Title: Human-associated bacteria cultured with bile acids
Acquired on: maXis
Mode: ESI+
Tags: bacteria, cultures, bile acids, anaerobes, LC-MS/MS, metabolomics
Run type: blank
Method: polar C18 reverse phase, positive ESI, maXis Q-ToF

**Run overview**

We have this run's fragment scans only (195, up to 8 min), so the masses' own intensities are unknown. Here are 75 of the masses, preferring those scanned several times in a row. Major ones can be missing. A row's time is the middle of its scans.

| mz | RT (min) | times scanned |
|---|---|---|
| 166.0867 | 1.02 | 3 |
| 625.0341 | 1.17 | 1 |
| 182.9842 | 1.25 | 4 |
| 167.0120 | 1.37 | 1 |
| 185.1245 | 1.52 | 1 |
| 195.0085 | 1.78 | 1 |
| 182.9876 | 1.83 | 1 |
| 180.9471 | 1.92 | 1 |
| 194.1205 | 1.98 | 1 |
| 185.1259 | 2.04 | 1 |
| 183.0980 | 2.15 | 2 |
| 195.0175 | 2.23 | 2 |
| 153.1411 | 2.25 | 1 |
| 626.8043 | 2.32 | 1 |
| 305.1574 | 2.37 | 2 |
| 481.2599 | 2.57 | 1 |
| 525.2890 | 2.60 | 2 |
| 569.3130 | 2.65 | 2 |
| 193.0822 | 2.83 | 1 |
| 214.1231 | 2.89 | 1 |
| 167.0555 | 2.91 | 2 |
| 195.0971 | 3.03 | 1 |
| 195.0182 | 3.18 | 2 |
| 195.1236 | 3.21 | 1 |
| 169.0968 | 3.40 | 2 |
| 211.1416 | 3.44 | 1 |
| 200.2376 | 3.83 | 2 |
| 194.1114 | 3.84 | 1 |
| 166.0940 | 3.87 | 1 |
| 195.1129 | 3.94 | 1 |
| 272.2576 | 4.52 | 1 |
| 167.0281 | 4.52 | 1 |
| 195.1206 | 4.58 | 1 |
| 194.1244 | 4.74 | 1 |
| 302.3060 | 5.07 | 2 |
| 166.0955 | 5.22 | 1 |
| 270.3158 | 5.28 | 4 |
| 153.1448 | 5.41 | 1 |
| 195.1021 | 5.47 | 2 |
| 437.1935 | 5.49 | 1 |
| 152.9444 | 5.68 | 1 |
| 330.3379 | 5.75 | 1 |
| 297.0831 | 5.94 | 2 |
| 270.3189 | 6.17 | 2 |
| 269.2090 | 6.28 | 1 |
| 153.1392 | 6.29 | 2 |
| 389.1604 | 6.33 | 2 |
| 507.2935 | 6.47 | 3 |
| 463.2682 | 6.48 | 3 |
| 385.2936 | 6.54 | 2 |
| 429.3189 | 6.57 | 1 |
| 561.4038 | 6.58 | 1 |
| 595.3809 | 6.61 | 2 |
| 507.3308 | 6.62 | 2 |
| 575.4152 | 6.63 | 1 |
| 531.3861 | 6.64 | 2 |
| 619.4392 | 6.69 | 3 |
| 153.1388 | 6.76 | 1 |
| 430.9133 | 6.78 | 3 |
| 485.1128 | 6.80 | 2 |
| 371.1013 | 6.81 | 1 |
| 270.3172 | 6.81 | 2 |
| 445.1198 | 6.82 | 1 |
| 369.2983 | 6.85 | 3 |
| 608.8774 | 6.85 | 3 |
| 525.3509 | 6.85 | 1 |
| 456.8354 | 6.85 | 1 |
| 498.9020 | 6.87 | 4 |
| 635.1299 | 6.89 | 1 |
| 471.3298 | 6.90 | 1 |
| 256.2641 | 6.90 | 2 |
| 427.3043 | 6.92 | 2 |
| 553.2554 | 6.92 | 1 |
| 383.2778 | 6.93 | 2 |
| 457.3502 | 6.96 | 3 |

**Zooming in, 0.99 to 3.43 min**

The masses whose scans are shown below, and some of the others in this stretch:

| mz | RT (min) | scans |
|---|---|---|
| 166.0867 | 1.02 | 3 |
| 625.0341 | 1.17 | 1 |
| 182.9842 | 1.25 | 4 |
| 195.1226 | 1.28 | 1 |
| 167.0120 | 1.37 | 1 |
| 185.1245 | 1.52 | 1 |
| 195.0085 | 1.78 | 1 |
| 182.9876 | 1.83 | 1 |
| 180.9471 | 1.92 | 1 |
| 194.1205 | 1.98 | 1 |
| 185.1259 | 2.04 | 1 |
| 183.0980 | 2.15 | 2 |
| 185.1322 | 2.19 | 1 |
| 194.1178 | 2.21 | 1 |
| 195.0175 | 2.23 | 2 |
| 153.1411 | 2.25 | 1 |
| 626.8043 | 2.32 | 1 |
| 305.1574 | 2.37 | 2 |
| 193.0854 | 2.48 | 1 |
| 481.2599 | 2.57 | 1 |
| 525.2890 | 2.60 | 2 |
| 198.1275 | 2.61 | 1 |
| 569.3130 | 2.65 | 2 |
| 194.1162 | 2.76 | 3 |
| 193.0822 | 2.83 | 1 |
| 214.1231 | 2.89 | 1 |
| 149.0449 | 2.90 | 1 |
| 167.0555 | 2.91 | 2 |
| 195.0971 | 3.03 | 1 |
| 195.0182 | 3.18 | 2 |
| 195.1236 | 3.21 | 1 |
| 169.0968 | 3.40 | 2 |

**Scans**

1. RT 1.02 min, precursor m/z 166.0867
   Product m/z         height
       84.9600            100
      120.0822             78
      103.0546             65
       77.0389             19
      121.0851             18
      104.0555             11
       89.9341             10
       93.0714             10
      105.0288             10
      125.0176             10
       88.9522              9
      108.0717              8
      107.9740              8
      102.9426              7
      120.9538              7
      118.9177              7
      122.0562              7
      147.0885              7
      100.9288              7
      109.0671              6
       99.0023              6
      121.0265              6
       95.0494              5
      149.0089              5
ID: The ion is C9H12NO2+. A better scan would help confirm this.

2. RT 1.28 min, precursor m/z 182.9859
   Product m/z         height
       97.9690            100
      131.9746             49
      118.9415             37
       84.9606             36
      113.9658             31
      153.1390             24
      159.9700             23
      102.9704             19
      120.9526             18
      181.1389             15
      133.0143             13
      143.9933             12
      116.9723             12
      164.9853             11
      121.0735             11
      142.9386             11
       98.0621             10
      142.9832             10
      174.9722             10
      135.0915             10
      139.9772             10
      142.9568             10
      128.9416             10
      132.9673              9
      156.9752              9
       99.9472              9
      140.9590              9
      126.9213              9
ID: Reads as inorganic or metal-containing ion.

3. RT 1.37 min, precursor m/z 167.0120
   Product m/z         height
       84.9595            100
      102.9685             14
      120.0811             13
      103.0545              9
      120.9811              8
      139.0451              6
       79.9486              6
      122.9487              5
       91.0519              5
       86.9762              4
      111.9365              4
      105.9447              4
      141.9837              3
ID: Reads as inorganic or metal-containing ion.

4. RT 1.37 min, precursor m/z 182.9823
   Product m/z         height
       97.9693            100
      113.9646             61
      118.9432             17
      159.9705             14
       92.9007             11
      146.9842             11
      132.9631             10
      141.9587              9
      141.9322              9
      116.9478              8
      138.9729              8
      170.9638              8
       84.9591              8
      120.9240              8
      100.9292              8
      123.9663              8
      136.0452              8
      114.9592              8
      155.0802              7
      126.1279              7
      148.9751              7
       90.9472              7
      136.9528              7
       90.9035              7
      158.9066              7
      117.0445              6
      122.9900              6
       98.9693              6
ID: Reads as inorganic or metal-containing ion.

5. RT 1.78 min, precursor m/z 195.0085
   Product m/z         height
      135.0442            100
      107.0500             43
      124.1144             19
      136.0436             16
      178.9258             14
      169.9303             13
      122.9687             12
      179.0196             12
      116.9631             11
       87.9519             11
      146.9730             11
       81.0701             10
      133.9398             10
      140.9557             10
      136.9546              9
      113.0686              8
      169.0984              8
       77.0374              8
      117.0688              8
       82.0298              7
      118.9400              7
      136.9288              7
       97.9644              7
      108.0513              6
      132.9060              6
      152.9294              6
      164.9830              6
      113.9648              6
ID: No formula scored well. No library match.

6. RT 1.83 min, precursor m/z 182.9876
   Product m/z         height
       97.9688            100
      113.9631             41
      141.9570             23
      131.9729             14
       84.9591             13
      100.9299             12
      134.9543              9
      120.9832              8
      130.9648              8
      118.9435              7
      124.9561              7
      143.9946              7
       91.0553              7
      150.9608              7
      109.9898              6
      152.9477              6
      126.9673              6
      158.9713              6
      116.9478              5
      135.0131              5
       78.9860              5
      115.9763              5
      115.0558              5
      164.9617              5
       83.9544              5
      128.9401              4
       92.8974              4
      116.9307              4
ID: Reads as inorganic or metal-containing ion.

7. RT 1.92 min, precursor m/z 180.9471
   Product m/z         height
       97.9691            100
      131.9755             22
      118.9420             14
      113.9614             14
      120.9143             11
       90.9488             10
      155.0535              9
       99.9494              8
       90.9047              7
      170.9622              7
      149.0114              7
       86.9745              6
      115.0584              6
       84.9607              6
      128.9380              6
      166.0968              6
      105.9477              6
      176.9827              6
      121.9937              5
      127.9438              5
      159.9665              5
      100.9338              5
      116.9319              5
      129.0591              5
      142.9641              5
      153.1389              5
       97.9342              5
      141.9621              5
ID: Reads as inorganic or metal-containing ion.

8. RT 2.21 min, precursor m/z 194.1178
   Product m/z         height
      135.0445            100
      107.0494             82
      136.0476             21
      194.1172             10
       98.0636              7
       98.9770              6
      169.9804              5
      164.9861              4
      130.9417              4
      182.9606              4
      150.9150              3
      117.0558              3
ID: The ion is C11H16NO2+. A better scan would help confirm this.
Annotated peaks:
- 107.0494 C7H7O+ (loss of C4H9NO)
- 135.0445 C8H7O2+ (loss of C3H9N)
- 194.1172 C11H16NO2+ (precursor)
Ranked candidates:
- (4-carboxyphenyl)methyl-trimethylazanium, C[N+](C)(C)Cc1ccc(C(=O)O)cc1 as [M]+ (0.13)
- 2-phenyl-2-(trimethylazaniumyl)acetate, C[N+](C)(C)C(C(=O)[O-])c1ccccc1 as [M+H]+ (0.03)
- C[N+](C)(C)CC(=O)c1ccc(O)cc1 as [M]+ (in silico) (0.03)
- something else (0.81)

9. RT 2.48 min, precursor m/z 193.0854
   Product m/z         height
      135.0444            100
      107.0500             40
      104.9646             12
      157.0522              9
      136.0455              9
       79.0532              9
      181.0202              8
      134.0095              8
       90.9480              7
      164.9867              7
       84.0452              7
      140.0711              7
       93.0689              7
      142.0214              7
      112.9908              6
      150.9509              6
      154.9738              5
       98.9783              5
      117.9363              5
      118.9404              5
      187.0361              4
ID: Ion C11H13O3+, likely [M+H]+ of C11H12O3; structure open. A better scan would help confirm this.
Annotated peaks:
- 93.0689 C7H9+
- 107.0500 C7H7O+ (loss of C4H6O2)
- 135.0444 C8H7O2+ (loss of C3H6O)
Ranked candidates for C11H12O3 [M+H]+:
- Piperonyl acetone, CC(=O)CCc1ccc2c(c1)OCO2 (0.21)
- 2,2-dimethyl-4H-1,3-benzodioxine-6-carbaldehyde, CC1(C)OCc2cc(C=O)ccc2O1 (0.07)
- something else (0.72)

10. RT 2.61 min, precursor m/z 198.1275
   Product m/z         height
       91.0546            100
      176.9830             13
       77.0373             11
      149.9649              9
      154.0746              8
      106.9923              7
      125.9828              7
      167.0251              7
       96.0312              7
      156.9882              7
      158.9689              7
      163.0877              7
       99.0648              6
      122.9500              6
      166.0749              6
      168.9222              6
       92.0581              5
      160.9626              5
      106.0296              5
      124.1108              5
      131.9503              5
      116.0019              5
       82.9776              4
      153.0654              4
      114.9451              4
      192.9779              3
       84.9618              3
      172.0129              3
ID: Best ion formula, uncertain: C14H16N+.
Annotated peaks:
- 91.0546 C7H7+

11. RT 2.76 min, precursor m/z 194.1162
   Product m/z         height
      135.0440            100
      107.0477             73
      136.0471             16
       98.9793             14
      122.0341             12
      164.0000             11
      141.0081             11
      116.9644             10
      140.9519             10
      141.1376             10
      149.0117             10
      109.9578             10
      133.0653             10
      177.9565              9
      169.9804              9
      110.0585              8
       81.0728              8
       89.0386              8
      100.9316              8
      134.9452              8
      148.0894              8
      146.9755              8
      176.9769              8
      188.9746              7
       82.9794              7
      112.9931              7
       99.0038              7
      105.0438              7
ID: Fragments with one fitting formula: 122.0341 C5H4N3O+, 89.0386 C7H5+. No formula scored well. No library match.

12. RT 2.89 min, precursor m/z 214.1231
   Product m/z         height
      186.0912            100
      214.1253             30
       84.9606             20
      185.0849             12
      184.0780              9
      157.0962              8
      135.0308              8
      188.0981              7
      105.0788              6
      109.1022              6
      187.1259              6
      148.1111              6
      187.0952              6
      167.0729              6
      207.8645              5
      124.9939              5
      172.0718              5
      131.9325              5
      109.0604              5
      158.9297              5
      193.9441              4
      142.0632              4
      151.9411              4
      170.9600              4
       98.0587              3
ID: Best ion formula, uncertain: C14H16NO+.
Annotated peaks:
- 148.1111 C10H14N+ (loss of C4H2O)
- 186.0912 C12H12NO+ (loss of C2H4)

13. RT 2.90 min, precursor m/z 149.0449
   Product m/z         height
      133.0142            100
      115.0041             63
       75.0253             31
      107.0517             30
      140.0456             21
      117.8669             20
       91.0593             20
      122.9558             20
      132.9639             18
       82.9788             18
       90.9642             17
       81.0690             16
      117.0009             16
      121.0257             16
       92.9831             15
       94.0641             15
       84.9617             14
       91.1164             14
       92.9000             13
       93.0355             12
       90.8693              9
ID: Best ion formula, uncertain: C6H13S2+. A better scan would help confirm this. Much of the strong signal is not assigned to this ion.

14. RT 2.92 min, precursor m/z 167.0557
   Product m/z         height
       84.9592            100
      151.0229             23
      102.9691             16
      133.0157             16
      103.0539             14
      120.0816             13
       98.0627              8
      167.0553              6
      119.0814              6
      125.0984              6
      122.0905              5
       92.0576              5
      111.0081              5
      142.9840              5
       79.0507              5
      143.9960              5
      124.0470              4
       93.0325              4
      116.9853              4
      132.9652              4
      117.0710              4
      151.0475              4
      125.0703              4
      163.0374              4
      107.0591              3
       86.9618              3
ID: Fragments with one fitting formula: 103.0539 C8H7+. No formula scored well. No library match.

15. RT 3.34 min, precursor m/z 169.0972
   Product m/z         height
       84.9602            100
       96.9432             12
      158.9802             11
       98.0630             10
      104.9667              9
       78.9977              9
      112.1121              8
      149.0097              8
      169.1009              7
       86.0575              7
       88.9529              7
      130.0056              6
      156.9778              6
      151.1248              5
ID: Ion C8H13N2O2+, likely [M+H]+ of C8H12N2O2; structure open. Much of the strong signal is not assigned to this ion.

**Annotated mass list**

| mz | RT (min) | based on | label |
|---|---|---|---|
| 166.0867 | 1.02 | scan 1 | probably C9H12NO2+ |
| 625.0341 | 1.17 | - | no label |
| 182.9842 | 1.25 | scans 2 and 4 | probably an inorganic or metal-containing ion |
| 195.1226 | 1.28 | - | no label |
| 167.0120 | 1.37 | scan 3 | probably an inorganic or metal-containing ion |
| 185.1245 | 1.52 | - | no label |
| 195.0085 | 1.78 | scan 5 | no label |
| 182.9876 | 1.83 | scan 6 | probably an inorganic or metal-containing ion |
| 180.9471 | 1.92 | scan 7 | probably an inorganic or metal-containing ion |
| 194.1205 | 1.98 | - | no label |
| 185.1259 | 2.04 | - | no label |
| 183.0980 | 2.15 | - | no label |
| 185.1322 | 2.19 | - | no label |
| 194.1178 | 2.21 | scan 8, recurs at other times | probably C11H16NO2+ (perhaps background, or a peak's tail) |
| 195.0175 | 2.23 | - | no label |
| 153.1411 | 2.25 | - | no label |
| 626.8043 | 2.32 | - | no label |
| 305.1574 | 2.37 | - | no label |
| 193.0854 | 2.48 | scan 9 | probably C11H12O3 [M+H]+ |
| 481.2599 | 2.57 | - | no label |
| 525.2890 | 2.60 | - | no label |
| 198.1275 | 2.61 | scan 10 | tentatively C14H16N+ |
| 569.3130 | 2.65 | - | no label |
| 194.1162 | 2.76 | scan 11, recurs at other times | no label (perhaps background, or a peak's tail) |
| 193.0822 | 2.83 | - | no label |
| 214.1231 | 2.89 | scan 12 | tentatively C14H16NO+ |
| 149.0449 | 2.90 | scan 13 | tentatively C6H13S2+ (the spectrum may be mixed) |
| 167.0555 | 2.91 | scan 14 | no label |
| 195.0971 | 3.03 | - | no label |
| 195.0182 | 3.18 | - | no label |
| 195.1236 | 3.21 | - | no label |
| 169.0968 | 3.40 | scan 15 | probably C8H12N2O2 [M+H]+ (the spectrum may be mixed) |